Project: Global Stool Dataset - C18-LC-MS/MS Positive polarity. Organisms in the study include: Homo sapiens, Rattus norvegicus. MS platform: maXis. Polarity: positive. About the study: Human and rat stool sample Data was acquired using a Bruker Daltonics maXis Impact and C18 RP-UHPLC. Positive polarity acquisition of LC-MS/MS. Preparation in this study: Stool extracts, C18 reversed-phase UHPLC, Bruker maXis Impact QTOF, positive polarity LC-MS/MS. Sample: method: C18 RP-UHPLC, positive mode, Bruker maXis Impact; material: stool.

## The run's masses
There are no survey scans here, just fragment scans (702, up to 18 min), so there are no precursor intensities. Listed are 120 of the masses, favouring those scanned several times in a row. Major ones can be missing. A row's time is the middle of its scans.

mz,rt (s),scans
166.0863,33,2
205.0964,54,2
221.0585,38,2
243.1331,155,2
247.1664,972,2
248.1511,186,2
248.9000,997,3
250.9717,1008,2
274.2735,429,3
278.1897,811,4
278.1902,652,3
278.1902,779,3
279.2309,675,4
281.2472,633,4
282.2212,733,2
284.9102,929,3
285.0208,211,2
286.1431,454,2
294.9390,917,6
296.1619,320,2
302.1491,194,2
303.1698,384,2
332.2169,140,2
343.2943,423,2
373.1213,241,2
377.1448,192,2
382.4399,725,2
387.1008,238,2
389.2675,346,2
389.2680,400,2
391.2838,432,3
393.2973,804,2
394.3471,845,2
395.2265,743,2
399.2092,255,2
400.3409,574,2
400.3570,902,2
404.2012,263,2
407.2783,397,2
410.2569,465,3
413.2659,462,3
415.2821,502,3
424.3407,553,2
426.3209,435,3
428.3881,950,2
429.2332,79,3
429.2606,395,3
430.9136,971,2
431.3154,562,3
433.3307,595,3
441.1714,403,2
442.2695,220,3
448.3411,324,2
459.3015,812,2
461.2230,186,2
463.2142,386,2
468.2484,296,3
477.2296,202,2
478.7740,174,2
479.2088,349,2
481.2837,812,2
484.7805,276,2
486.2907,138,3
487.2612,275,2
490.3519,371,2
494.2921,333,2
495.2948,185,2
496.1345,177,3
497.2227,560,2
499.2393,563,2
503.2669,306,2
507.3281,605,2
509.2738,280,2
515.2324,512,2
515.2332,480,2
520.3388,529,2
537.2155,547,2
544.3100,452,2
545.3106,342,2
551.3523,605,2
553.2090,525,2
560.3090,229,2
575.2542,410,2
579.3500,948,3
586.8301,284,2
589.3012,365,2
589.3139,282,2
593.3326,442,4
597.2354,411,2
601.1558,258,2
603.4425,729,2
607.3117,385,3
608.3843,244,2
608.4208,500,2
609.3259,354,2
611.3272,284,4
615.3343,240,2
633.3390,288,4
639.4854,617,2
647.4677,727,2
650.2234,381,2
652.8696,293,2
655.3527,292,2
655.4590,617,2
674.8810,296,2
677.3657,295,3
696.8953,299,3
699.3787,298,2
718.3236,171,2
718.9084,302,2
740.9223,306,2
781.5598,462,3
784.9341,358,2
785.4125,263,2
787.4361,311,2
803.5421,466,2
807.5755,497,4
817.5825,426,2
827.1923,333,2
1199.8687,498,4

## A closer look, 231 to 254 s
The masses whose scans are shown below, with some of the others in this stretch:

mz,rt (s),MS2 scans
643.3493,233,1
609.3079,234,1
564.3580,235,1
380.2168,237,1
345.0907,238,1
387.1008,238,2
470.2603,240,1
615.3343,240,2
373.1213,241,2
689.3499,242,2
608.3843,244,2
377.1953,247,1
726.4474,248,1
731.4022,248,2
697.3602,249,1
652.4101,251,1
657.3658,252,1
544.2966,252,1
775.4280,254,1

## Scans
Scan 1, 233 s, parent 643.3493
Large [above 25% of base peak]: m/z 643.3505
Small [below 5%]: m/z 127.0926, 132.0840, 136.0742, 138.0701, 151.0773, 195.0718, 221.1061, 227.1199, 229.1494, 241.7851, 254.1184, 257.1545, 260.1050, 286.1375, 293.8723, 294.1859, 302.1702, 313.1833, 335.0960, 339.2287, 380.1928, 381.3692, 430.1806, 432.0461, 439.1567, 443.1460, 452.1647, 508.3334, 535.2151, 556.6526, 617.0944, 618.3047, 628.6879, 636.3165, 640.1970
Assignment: Best ion formula, uncertain: C27H56NaO15+. This ion alone may not settle the call.

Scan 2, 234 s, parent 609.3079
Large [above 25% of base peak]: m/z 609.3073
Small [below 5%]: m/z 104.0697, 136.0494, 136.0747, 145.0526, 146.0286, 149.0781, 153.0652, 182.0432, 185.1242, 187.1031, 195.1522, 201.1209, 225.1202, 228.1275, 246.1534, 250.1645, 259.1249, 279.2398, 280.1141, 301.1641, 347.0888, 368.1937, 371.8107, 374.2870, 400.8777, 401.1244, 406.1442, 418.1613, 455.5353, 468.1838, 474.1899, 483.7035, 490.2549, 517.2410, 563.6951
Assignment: Best ion formula, uncertain: C26H50NaO14+. This ion alone may not settle the call.

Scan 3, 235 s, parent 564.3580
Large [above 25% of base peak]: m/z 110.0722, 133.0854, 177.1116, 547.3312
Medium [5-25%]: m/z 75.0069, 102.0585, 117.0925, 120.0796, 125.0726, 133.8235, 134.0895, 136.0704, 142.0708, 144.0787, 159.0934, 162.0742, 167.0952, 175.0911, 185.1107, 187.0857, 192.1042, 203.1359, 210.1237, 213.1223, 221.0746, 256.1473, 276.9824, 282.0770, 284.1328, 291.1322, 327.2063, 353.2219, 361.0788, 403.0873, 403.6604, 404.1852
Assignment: Composition C24H54NO13+; not identified further. A better scan would help confirm this.

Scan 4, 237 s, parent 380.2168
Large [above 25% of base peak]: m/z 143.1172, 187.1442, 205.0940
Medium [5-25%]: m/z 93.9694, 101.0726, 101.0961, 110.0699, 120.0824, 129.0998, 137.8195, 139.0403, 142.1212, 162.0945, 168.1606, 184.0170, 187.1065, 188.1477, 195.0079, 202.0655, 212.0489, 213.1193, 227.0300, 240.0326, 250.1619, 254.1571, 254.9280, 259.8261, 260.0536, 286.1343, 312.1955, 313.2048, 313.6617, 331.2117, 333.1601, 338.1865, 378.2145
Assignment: Best ion formula, uncertain: C19H30N3O5+.

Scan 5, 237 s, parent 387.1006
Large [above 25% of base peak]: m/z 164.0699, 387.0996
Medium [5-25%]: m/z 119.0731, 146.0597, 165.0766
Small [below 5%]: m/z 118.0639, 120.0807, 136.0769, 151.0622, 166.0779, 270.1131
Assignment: Tentatively O=C(O)Cc1ccc(CCOc2ccc(CC3SC(=O)NC3=O)cc2)nc1 (C19H18N2O5S, [M+H]+). Class: Phenol ethers.
Ranked candidates for C19H18N2O5S [M+H]+: O=C(O)Cc1ccc(CCOc2ccc(CC3SC(=O)NC3=O)cc2)nc1, p=0.63; none of these, p=0.37
Assigned peaks: 120.0807 C8H10N+; 146.0597 C9H8NO+; 164.0699 C9H10NO2+; 387.0996 precursor

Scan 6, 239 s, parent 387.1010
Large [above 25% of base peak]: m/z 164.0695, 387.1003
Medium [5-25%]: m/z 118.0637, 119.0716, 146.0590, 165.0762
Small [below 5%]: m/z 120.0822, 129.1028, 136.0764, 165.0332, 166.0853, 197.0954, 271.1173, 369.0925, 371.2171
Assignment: Tentatively O=C(O)Cc1ccc(CCOc2ccc(CC3SC(=O)NC3=O)cc2)nc1 (C19H18N2O5S, [M+H]+). Class: Phenol ethers.
Ranked candidates for C19H18N2O5S [M+H]+: O=C(O)Cc1ccc(CCOc2ccc(CC3SC(=O)NC3=O)cc2)nc1, p=0.62; none of these, p=0.38
Assigned peaks: 118.0637 C8H8N+; 119.0716 C8H9N+•; 146.0590 C9H8NO+; 164.0695 C9H10NO2+; 387.1003 precursor

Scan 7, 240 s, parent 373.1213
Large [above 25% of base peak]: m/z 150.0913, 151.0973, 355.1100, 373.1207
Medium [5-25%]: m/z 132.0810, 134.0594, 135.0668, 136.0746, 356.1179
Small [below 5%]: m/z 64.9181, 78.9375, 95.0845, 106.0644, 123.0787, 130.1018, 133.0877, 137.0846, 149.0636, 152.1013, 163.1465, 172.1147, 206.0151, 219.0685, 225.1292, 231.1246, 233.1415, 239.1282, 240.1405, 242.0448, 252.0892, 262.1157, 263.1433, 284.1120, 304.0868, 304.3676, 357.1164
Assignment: Likely Hydroxypioglitazone, CC(O)c1ccc(CCOc2ccc(CC3SC(=O)NC3=O)cc2)nc1 (C19H20N2O4S, [M+H]+). Class: Phenol ethers.
Ranked candidates for C19H20N2O4S [M+H]+: Hydroxypioglitazone, CC(O)c1ccc(CCOc2ccc(CC3SC(=O)NC3=O)cc2)nc1, p=0.80; CCc1ccc(C(O)COc2ccc(CC3SC(=O)NC3=O)cc2)nc1, p=0.06; none of these, p=0.14
Assigned peaks: 132.0810 C9H10N+; 134.0594 C8H8NO+; 135.0668 C8H9NO+•; 136.0746 C8H10NO+ from *Cc1ccc(C(C)O)cn1; 150.0913 C9H12NO+ from *CCc1ccc(C(C)O)cn1; 355.1100 C19H19N2O3S+ loss of H2O; 373.1207 precursor

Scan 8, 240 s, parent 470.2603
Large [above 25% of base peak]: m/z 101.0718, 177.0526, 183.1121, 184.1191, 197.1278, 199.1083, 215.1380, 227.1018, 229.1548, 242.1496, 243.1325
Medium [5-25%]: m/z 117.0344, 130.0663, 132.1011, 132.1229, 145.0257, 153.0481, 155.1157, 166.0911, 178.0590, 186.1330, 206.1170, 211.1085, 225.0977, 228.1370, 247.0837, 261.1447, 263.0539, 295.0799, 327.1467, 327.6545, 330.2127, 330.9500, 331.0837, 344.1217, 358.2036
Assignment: Best ion formula, uncertain: C21H36N5O7+.
Assigned peaks: 132.1011 C6H14NO2+; 177.0526 C8H7N3O2+•; 183.1121 C9H15N2O2+; 184.1191 C7H14N5O+; 197.1278 C10H17N2O2+; 199.1083 C9H15N2O3+; 206.1170 C12H16NO2+; 211.1085 C13H13N3+•; 215.1380 C10H19N2O3+; 225.0977 C9H13N4O3+; 227.1018 C10H15N2O4+; 228.1370 C15H18NO+; 229.1548 C11H21N2O3+; 242.1496 C11H20N3O3+; 243.1325 C11H19N2O4+; 261.1447 C11H21N2O5+; 295.0799 C14H15O7+ loss of C7H21N5; 327.1467 C19H21NO4+•; 330.2127 C14H28N5O4+ loss of C7H8O3

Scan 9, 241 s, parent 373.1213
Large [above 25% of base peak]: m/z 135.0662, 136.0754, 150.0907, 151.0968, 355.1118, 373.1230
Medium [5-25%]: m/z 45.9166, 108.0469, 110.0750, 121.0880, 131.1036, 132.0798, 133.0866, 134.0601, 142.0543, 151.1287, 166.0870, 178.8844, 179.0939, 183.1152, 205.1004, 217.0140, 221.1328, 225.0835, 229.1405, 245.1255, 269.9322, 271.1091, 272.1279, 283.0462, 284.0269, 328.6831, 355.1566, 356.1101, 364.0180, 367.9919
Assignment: Tentatively Hydroxypioglitazone, CC(O)c1ccc(CCOc2ccc(CC3SC(=O)NC3=O)cc2)nc1 (C19H20N2O4S, [M+H]+).
Ranked candidates for C19H20N2O4S [M+H]+: Hydroxypioglitazone, CC(O)c1ccc(CCOc2ccc(CC3SC(=O)NC3=O)cc2)nc1, p=0.53; CCc1ccc(C(O)COc2ccc(CC3SC(=O)NC3=O)cc2)nc1, p=0.10; CCc1ccc(CCOc2ccc(CC3SC(=O)NC3=O)cc2)[n+]([O-])c1, p=0.07; none of these, p=0.30
Assigned peaks: 108.0469 C3H10NOS+; 132.0798 C9H10N+; 134.0601 C8H8NO+; 136.0754 C8H10NO+; 150.0907 C9H12NO+; 183.1152 C14H15+ loss of C5H6N2O4S; 221.1328 C17H17+ loss of C2H4N2O4S; 272.1279 C16H18NO3+ loss of C3H3NOS; 355.1118 C19H19N2O3S+ loss of H2O; 373.1230 precursor

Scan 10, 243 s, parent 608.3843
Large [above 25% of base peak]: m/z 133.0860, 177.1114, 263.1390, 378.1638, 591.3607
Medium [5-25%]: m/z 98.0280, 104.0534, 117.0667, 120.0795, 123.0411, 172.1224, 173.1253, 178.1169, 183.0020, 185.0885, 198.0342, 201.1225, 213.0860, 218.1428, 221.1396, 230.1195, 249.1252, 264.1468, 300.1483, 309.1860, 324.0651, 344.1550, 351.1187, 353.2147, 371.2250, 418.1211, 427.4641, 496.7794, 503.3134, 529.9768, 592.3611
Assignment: Best ion formula, uncertain: C26H58NO14+.

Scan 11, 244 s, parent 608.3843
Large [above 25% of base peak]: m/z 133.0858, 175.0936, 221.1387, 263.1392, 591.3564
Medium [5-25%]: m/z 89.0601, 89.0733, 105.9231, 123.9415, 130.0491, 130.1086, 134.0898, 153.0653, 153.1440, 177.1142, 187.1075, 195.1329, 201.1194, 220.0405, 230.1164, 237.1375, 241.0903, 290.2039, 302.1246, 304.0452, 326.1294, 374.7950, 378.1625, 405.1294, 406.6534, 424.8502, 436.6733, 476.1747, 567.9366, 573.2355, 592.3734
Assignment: Composition C26H58NO14+; not identified further. A better scan would help confirm this. Much of the strong signal is not assigned to this ion.

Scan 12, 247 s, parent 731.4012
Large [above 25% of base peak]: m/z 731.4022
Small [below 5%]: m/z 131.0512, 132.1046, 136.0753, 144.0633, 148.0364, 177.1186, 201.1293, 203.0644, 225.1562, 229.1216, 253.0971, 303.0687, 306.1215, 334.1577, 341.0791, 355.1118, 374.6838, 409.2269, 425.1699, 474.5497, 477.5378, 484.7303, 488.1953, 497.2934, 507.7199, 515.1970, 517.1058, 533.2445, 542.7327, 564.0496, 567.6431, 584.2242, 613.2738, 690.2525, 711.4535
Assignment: Best ion formula, uncertain: C31H64NaO17+. This ion alone may not settle the call.

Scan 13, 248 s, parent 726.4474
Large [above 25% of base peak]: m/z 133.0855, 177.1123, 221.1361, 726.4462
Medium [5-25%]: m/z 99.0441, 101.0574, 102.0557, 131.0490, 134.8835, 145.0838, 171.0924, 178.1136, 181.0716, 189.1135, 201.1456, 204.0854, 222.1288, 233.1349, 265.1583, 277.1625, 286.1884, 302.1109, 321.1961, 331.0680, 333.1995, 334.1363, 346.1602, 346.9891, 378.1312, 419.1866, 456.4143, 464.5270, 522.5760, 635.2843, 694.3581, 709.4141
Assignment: Best ion formula, uncertain: C31H68NO17+. A better scan would help confirm this.

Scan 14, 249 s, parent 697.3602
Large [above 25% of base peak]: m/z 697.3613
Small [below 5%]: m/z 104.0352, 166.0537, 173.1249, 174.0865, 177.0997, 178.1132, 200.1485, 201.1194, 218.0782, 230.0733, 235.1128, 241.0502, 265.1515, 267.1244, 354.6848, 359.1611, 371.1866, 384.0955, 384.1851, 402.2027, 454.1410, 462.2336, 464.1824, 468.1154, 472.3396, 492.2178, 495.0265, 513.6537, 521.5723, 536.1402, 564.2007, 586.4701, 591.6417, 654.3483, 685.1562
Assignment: Composition C30H58NaO16+; not identified further. This ion alone may not settle the call.

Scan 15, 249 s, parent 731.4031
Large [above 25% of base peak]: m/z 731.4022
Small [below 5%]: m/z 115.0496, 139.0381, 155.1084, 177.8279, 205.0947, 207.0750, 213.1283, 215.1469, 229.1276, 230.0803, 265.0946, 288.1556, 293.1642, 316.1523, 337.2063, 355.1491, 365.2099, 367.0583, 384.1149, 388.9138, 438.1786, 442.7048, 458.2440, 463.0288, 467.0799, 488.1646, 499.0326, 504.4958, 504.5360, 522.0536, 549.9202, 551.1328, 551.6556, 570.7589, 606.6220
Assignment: Best ion formula, uncertain: C31H64NaO17+. This ion alone may not settle the call.

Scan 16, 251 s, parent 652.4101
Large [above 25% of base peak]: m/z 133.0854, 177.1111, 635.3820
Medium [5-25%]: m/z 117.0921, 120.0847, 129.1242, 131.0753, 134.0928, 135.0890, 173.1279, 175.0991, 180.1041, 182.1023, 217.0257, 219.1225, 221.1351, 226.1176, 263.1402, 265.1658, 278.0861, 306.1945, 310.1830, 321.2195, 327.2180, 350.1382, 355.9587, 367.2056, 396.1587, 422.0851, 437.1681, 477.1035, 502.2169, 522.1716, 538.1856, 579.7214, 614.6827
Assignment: Likely HO-PEG14-OH, OCCOCCOCCOCCOCCOCCOCCOCCOCCOCCOCCOCCOCCOCCO (C28H58O15, [M+NH4]+). Class: Organooxygen compounds.
Ranked candidates for C28H58O15 [M+NH4]+: HO-PEG14-OH, OCCOCCOCCOCCOCCOCCOCCOCCOCCOCCOCCOCCOCCOCCO, p=0.85; none of these, p=0.15
Assigned peaks: 133.0854 C6H13O3+ from *CCOCCOCCO; 175.0991 C11H13NO+•; 177.1111 C8H17O4+ from *CCOCCOCCOCCO; 182.1023 C6H16NO5+; 219.1225 C10H19O5+; 278.0861 C10H16NO8+; 321.2195 C23H29O+; 327.2180 C21H29NO2+•; 635.3820 C28H59O15+ loss of NH3

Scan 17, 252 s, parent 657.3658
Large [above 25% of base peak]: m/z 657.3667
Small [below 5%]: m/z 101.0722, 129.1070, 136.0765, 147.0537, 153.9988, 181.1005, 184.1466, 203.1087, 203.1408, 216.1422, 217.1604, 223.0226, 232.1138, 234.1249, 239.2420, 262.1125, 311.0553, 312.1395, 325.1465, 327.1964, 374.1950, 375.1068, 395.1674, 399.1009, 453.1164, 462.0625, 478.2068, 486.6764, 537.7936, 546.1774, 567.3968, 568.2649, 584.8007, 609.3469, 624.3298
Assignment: Comes out with scan 16, and the two masses fit one molecule, C28H58O15, as [M+NH4]+ there and [M+Na]+ here. So this ion is probably C28H58NaO15+.

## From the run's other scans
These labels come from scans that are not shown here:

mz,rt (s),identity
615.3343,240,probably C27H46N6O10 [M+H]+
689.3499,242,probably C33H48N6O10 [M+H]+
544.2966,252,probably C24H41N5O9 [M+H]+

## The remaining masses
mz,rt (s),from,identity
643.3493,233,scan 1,tentatively C27H56NaO15+
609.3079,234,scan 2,tentatively C26H50NaO14+
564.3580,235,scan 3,probably C24H54NO13+
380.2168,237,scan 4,tentatively C19H30N3O5+
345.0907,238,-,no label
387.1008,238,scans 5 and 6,"tentatively O=C(O)Cc1ccc(CCOc2ccc(CC3SC(=O)NC3=O)cc2)nc1, C19H18N2O5S [M+H]+"
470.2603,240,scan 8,tentatively C21H36N5O7+
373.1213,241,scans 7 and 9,"likely Hydroxypioglitazone, C19H20N2O4S [M+H]+"
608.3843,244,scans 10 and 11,tentatively C26H58NO14+
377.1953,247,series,"probably an ethoxylated polymer, in a series with steps of C2H4O"
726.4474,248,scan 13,tentatively C31H68NO17+
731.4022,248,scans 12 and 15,tentatively C31H64NaO17+
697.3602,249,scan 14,probably C30H58NaO16+
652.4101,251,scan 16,"likely HO-PEG14-OH, C28H58O15 [M+NH4]+, usually a lab contaminant"
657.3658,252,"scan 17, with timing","probably [M+Na]+ of the molecule that gives 652.4101 (likely HO-PEG14-OH), usually a lab contaminant"
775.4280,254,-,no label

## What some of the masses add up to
- At 251 s, 2 masses probably come from one molecule, likely HO-PEG14-OH (C28H58O15), usually a lab contaminant: 652.4101 [M+NH4]+ and 657.3658 [M+Na]+.